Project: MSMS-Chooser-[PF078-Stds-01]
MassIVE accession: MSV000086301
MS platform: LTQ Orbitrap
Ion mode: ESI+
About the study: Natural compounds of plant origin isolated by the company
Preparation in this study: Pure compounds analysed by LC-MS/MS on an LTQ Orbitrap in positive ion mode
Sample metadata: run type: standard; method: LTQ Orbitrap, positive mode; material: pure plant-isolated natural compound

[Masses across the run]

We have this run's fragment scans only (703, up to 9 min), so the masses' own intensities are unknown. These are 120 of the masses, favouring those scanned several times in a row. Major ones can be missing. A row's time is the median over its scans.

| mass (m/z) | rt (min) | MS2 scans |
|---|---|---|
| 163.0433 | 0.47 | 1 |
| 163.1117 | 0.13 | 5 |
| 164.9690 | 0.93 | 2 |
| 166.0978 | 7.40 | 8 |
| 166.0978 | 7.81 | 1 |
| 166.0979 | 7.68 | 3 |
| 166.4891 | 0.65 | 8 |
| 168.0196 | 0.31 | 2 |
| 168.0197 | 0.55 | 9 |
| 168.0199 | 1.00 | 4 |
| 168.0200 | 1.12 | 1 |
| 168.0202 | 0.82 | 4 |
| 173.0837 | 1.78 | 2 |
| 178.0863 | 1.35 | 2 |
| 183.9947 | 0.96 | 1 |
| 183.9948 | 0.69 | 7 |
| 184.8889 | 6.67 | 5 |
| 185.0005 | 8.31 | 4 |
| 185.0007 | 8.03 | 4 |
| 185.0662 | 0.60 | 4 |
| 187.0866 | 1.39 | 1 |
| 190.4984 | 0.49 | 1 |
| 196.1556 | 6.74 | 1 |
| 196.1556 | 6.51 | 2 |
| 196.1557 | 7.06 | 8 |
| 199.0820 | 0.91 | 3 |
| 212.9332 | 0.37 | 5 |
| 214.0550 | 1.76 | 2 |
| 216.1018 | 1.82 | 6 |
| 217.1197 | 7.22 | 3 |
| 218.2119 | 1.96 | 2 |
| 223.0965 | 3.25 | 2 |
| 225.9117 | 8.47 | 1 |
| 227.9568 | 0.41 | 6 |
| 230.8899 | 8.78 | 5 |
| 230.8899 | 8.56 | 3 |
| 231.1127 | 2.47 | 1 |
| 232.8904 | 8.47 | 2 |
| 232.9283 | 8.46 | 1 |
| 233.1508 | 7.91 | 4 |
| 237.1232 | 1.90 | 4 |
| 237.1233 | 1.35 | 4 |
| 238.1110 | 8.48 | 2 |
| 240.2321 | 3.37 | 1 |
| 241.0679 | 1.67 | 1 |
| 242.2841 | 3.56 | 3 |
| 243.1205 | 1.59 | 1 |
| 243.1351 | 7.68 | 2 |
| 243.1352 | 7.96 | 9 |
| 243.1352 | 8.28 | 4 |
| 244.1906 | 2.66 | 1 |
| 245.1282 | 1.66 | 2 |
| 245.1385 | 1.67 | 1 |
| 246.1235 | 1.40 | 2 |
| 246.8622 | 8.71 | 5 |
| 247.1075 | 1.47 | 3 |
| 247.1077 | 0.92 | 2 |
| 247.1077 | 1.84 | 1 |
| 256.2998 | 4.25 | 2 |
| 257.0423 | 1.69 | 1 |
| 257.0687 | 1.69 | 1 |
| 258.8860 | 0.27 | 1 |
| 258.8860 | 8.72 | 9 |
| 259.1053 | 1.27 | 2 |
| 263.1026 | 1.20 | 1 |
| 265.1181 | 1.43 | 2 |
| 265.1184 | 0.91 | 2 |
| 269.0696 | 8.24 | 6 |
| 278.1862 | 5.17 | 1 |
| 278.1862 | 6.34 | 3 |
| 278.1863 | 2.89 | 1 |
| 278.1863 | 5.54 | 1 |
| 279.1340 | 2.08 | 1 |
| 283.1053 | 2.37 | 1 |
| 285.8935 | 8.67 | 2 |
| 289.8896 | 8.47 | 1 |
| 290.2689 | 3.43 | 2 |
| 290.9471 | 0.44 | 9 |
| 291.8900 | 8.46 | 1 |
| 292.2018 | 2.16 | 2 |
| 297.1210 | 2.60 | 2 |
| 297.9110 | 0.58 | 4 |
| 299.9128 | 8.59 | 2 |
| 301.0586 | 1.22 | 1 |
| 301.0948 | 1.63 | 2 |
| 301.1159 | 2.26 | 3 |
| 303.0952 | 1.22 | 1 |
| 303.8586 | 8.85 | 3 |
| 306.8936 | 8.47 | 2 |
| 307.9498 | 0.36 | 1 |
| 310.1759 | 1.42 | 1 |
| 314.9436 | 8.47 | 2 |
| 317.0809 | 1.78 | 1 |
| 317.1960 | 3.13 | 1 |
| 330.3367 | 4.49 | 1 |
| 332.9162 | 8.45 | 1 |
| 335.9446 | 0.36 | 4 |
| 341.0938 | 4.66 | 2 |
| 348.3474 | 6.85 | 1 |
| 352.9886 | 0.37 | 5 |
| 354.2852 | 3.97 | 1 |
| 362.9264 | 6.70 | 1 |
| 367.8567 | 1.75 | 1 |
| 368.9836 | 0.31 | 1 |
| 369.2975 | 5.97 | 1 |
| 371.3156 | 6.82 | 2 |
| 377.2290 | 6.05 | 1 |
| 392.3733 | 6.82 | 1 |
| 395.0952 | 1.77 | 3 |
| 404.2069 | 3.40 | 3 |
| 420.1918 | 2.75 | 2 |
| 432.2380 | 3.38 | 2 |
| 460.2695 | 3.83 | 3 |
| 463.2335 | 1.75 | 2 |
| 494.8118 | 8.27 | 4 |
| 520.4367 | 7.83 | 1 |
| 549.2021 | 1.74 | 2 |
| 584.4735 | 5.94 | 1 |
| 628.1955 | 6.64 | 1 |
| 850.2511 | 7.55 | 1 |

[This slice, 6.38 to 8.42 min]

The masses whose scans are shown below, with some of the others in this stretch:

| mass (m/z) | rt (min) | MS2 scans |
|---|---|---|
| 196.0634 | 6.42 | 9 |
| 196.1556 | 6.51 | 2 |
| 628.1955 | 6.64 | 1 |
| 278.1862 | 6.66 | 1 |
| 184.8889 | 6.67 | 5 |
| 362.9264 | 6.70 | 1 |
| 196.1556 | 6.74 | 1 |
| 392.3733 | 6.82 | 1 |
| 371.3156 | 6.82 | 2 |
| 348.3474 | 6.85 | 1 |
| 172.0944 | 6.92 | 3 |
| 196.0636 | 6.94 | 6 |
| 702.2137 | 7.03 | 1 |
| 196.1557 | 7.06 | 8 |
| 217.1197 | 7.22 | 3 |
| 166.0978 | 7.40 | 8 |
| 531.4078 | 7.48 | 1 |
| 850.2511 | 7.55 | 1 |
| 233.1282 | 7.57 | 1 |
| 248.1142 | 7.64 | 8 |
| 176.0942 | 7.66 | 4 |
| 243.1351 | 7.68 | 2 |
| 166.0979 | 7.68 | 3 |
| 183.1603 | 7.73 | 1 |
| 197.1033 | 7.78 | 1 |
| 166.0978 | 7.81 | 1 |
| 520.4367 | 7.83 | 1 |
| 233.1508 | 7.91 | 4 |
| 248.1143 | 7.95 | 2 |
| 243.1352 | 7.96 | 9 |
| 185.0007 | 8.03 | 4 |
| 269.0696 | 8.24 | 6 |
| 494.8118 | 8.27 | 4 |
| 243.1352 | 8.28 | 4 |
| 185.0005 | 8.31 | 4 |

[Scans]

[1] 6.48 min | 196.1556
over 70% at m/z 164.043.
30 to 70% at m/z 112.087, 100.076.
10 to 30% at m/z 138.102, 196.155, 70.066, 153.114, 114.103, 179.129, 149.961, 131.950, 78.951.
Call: Tentative composition C9H18N5+.

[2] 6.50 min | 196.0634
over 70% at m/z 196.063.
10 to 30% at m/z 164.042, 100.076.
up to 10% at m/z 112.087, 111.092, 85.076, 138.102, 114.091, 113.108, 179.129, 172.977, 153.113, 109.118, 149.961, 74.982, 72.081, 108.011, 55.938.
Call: Tentative composition C6H14NO4S+.

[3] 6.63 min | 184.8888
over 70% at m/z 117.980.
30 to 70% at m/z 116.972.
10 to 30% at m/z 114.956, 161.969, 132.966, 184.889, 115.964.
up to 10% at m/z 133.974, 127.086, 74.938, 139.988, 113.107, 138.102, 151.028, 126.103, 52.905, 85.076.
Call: Reads as inorganic or metal-containing ion.

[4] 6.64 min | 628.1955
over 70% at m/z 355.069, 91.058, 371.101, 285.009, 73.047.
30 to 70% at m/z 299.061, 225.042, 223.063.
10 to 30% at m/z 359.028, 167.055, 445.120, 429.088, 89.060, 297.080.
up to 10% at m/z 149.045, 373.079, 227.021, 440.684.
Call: Reads as siloxane background ion.

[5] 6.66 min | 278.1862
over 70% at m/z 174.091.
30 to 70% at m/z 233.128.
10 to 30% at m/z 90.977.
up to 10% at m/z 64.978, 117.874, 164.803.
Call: Tentative composition C15H24N3O2+.
Annotated peaks:
- 174.091: C11H12NO+
- 233.128: C13H17N2O2+ (C2H7N lost)

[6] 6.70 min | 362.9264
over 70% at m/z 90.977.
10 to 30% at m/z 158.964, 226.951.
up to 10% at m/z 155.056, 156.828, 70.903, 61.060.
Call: Reads as salt cluster ion.

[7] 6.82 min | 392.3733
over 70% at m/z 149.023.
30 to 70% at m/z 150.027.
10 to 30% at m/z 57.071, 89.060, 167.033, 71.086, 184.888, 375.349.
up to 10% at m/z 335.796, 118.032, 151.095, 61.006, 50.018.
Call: Composition C22H50NO4+; not identified further.

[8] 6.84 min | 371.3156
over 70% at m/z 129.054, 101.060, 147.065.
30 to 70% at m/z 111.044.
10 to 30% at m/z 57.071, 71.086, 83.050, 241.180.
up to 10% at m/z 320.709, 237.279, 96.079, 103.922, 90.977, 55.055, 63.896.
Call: Putatively Di(2-ethylhexyl) adipate (C22H42O4, [M+H]+): CCCCC(CC)COC(=O)CCCCC(=O)OCC(CC)CCCC.
Annotated peaks:
- 55.055: C4H7+
- 57.071: C4H9+ from *CCCC
- 71.086: C5H11+
- 83.050: C5H7O+
- 101.060: C5H9O2+
- 111.044: C6H7O2+
- 129.054: C6H9O3+
- 147.065: C6H11O4+

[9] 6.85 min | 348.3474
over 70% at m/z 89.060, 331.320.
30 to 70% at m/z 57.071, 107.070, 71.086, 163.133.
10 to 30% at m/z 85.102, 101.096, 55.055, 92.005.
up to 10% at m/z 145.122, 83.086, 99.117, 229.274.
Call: C20H46NO3+; most likely C20H42O3 as [M+NH4]+. No structure assigned. Likely class: Organooxygen compounds.
Annotated peaks:
- 55.055: C4H7+
- 57.071: C4H9+
- 71.086: C5H11+
- 83.086: C6H11+
- 85.102: C6H13+
- 99.117: C7H15+
- 101.096: C6H13O+
- 107.070: C4H11O3+
- 145.122: C8H17O2+
- 163.133: C8H19O3+
- 331.320: C20H43O3+ (NH3 lost)
Structure candidates for C20H42O3 [M+NH4]+, most likely first:
- 1-[2-(2-butoxyethoxy)ethoxy]dodecane, CCCCCCCCCCCCOCCOCCOCCCC (0.44)
- something else (0.56)

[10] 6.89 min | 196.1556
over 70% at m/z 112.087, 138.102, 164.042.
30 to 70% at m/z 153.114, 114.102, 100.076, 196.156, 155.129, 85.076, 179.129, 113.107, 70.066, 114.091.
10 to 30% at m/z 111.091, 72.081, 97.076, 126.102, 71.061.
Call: Composition C9H18N5+; not identified further.
Annotated peaks:
- 70.066: C4H8N+
- 71.061: C3H7N2+
- 72.081: C4H10N+
- 85.076: C4H9N2+
- 97.076: C5H9N2+ (C4H9N3 lost)
- 111.091: C6H11N2+ (C3H7N3 lost)
- 112.087: C5H10N3+ (C4H8N2 lost)
- 113.107: C6H13N2+ (C3H5N3 lost)
- 114.102: C5H12N3+ (C4H6N2 lost)
- 126.102: C6H12N3+ (C3H6N2 lost)
- 138.102: C7H12N3+ (C2H6N2 lost)
- 153.114: C7H13N4+ (C2H5N lost)
- 155.129: C7H15N4+ (C2H3N lost)
- 179.129: C9H15N4+ (NH3 lost)
- 196.156: precursor

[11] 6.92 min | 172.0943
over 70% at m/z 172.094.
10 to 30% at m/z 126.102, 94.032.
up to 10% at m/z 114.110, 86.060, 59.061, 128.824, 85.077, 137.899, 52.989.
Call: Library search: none. Formula: undetermined.

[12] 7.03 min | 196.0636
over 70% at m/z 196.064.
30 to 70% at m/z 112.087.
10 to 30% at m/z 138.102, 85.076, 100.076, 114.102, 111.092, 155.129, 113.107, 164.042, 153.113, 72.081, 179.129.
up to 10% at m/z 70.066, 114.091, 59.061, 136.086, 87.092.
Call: Tentative composition C6H14NO4S+. Some main peaks are unassigned, so the spectrum may be mixed.

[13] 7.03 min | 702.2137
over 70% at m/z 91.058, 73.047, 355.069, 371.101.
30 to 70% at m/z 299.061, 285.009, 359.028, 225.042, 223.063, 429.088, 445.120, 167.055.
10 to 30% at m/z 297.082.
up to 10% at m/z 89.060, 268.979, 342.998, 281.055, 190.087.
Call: Reads as siloxane background ion.

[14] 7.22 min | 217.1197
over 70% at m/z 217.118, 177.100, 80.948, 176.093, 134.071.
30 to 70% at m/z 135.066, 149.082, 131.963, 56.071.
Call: Tentative composition C10H13N6+.
Annotated peaks:
- 134.071: C7H8N3+ (C3H5N3 lost)
- 135.066: C6H7N4+ (C4H6N2 lost)
- 149.082: C7H9N4+ (C3H4N2 lost)
- 176.093: C8H10N5+ (C2H3N lost)
- 177.100: C8H11N5+•
- 217.118: precursor

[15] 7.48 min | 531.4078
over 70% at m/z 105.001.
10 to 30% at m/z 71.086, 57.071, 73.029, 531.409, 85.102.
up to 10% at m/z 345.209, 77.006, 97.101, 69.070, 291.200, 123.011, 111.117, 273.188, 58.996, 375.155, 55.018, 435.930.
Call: C30H58O5S, [M+H]+: C(O)(CCCCC)CCCCCCOC(=O)CCSCCC(=O)OCCCCCCCCCCCC or an isomer (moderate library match). Chain isomers are possible. (Organic acids and derivatives > Carboxylic acids and derivatives).
Annotated peaks:
- 71.086: C5H11+
- 73.029: C3H5O2+
- 77.006: C2H5OS+
- 85.102: C6H13+
- 97.101: C7H13+
- 105.001: C3H5O2S+
- 111.117: C8H15+
- 123.011: C3H7O3S+
- 273.188: C15H29O2S+
- 291.200: C15H31O3S+
- 345.209: C18H33O4S+
- 531.409: precursor

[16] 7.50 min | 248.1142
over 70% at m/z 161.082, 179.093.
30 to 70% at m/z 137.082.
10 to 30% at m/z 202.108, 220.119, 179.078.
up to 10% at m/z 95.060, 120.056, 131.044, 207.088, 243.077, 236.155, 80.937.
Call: Tentative composition C11H14N5O2+.
Annotated peaks:
- 95.060: C5H7N2+
- 120.056: C6H6N3+
- 137.082: C6H9N4+
- 161.082: C8H9N4+ (C3H5NO2 lost)
- 179.093: C8H11N4O+ (C3H3NO lost)
- 202.108: C10H12N5+ (CH2O2 lost)
- 207.088: C9H11N4O2+ (C2H3N lost)
- 220.119: C10H14N5O+ (CO lost)

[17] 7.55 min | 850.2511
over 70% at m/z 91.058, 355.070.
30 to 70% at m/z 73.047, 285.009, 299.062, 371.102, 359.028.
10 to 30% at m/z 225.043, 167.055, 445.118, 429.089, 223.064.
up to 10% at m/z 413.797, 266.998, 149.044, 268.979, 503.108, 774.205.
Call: Reads as siloxane background ion.

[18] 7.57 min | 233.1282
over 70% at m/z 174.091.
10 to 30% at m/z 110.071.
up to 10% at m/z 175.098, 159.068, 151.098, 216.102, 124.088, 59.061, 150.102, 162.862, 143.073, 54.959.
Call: [M+H]+ of C13H16N2O2; best candidate, uncertain: Melatonin, COc1ccc2[nH]cc(CCNC(C)=O)c2c1.
Annotated peaks:
- 59.061: C2H7N2+
- 174.091: C11H12NO+ (C2H5NO lost)
- 216.102: C13H14NO2+ (NH3 lost)
Structure candidates for C13H16N2O2 [M+H]+, most likely first:
- Melatonin, COc1ccc2[nH]cc(CCNC(C)=O)c2c1 (0.69)
- something else (0.31)

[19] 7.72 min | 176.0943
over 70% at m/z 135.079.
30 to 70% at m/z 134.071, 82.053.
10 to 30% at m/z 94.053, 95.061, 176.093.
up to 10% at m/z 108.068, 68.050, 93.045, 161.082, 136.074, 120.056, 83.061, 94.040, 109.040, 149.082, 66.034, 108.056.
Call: Composition C8H10N5+; not identified further.
Annotated peaks:
- 68.050: C4H6N+
- 83.061: C4H7N2+ (C4H3N3 lost)
- 93.045: C5H5N2+ (C3H5N3 lost)
- 94.040: C4H4N3+ (C4H6N2 lost)
- 94.053: C5H6N2+•
- 95.061: C5H7N2+ (C3H3N3 lost)
- 120.056: C6H6N3+ (C2H4N2 lost)
- 134.071: C7H8N3+ (CH2N2 lost)
- 135.079: C7H9N3+•
- 176.093: precursor

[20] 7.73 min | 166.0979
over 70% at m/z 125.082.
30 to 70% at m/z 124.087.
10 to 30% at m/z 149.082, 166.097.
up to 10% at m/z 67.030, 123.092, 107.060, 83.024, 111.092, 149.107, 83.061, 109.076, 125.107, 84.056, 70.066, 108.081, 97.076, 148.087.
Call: Tentative composition C8H12N3O+. A better scan would help confirm this.

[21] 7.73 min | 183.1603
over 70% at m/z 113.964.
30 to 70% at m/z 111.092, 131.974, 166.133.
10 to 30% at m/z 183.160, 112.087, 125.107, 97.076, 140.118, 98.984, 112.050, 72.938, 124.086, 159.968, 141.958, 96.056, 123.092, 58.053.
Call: C9H19N4+; most likely C9H18N4 as [M+H]+. No structure assigned.
Annotated peaks:
- 96.056: C4H6N3+ (C5H13N lost)
- 97.076: C5H9N2+ (C4H10N2 lost)
- 111.092: C6H11N2+ (C3H8N2 lost)
- 112.087: C5H10N3+ (C4H9N lost)
- 123.092: C7H11N2+ (C2H8N2 lost)
- 124.086: C6H10N3+ (C3H9N lost)
- 125.107: C7H13N2+ (C2H6N2 lost)
- 140.118: C7H14N3+ (C2H5N lost)
- 166.133: C9H16N3+ (NH3 lost)
- 183.160: precursor

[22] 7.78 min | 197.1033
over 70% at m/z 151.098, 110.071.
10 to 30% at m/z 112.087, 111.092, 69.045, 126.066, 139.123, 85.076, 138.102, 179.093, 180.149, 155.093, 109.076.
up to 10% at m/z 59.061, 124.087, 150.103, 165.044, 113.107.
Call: Composition C8H13N4O2+; not identified further.
Annotated peaks:
- 59.061: C2H7N2+
- 69.045: C3H5N2+
- 85.076: C4H9N2+
- 109.076: C6H9N2+ (C2H4N2O2 lost)
- 110.071: C5H8N3+ (C3H5NO2 lost)
- 111.092: C6H11N2+ (C2H2N2O2 lost)
- 112.087: C5H10N3+ (C3H3NO2 lost)
- 113.107: C6H13N2+ (C2N2O2 lost)
- 124.087: C6H10N3+ (C2H3NO2 lost)
- 126.066: C5H8N3O+ (C3H5NO lost)
- 138.102: C7H12N3+ (CHNO2 lost)
- 151.098: C7H11N4+ (CH2O2 lost)
- 155.093: C6H11N4O+ (C2H2O lost)
- 179.093: C8H11N4O+ (H2O lost)

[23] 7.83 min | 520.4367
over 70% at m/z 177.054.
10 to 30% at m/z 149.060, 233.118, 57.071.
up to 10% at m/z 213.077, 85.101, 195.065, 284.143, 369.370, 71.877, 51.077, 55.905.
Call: C32H58NO4+; most likely C32H54O4 as [M+NH4]+. No structure assigned.
Annotated peaks:
- 57.071: C4H9+
- 85.101: C6H13+
- 149.060: C9H9O2+
- 177.054: C10H9O3+
- 195.065: C10H11O4+
- 233.118: C14H17O3+

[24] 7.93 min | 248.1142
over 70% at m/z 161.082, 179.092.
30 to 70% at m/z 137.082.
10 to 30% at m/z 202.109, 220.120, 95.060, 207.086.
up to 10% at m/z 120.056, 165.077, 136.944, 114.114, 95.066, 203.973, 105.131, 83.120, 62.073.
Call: Tentative composition C11H14N5O2+.
Annotated peaks:
- 95.060: C5H7N2+
- 120.056: C6H6N3+
- 137.082: C6H9N4+
- 161.082: C8H9N4+ (C3H5NO2 lost)
- 165.077: C7H9N4O+ (C4H5NO lost)
- 179.092: C8H11N4O+ (C3H3NO lost)
- 202.109: C10H12N5+ (CH2O2 lost)
- 207.086: C9H11N4O2+ (C2H3N lost)
- 220.120: C10H14N5O+ (CO lost)

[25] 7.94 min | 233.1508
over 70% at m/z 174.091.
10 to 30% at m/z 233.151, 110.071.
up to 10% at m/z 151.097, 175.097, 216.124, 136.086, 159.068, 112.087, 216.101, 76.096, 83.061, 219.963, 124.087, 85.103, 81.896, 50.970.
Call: Tentative composition C11H17N6+. The call may need more than this one scan.
Annotated peaks:
- 83.061: C4H7N2+
- 110.071: C5H8N3+
- 112.087: C5H10N3+
- 136.086: C7H10N3+ (C4H7N3 lost)
- 151.097: C7H11N4+ (C4H6N2 lost)
- 174.091: C9H10N4+•
- 216.124: C11H14N5+ (NH3 lost)
- 233.151: precursor

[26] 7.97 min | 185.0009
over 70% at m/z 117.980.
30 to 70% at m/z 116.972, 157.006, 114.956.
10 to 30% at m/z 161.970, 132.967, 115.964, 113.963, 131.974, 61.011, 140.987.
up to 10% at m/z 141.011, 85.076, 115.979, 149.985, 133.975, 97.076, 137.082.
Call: Reads as inorganic or metal-containing ion.

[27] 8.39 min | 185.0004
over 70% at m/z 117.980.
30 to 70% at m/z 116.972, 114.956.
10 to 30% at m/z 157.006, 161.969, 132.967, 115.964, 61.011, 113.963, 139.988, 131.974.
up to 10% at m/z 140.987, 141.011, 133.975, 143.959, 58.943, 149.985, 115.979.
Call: Reads as inorganic or metal-containing ion.

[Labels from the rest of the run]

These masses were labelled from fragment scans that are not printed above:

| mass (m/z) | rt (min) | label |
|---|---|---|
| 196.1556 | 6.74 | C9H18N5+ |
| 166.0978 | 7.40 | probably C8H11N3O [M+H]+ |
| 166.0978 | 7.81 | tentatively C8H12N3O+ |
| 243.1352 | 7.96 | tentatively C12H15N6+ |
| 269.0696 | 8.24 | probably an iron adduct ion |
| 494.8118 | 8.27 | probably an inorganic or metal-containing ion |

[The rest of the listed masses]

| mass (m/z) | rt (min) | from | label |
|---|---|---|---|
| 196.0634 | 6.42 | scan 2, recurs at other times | tentatively C6H14NO4S+ (perhaps background, or a peak's tail) |
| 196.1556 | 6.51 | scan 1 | tentatively C9H18N5+ |
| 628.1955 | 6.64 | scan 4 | probably a siloxane background ion |
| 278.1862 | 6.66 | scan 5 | tentatively C15H24N3O2+ |
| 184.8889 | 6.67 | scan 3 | probably an inorganic or metal-containing ion |
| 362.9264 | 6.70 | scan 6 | probably a salt cluster ion |
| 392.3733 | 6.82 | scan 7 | probably C22H50NO4+ |
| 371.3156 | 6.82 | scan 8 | putatively Di(2-ethylhexyl) adipate, C22H42O4 [M+H]+, usually a lab contaminant |
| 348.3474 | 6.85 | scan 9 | probably C20H42O3 [M+NH4]+ |
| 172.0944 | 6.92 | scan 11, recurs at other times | unlabelled (perhaps background, or a peak's tail) |
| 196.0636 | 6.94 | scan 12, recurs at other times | tentatively C6H14NO4S+ (the spectrum may be mixed) (perhaps background, or a peak's tail) |
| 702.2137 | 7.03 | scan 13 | probably a siloxane background ion |
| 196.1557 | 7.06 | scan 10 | C9H18N5+ |
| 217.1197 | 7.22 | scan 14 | tentatively C10H13N6+ |
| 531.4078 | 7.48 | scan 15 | tentatively CCCCCCCCCCCCOC(=O)CCSCCC(=O)OCCCCCCC(O)CCCCC or an isomer, C30H58O5S [M+H]+, usually a lab contaminant |
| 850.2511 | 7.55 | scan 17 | probably a siloxane background ion |
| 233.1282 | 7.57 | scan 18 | tentatively Melatonin, C13H16N2O2 [M+H]+ |
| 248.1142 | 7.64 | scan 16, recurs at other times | tentatively C11H14N5O2+ (perhaps background, or a peak's tail) |
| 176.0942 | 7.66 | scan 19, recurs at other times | C8H10N5+ (perhaps background, or a peak's tail) |
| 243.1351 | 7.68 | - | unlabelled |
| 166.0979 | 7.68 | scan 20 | tentatively C8H12N3O+ |
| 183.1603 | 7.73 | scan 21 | probably C9H18N4 [M+H]+ |
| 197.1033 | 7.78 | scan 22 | C8H13N4O2+ |
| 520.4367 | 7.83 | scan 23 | probably C32H54O4 [M+NH4]+ |
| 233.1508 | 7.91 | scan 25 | tentatively C11H17N6+ |
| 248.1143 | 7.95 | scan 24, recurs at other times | tentatively C11H14N5O2+ (perhaps background, or a peak's tail) |
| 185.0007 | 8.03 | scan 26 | probably an inorganic or metal-containing ion |
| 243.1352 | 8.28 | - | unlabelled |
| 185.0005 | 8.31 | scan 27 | probably an inorganic or metal-containing ion |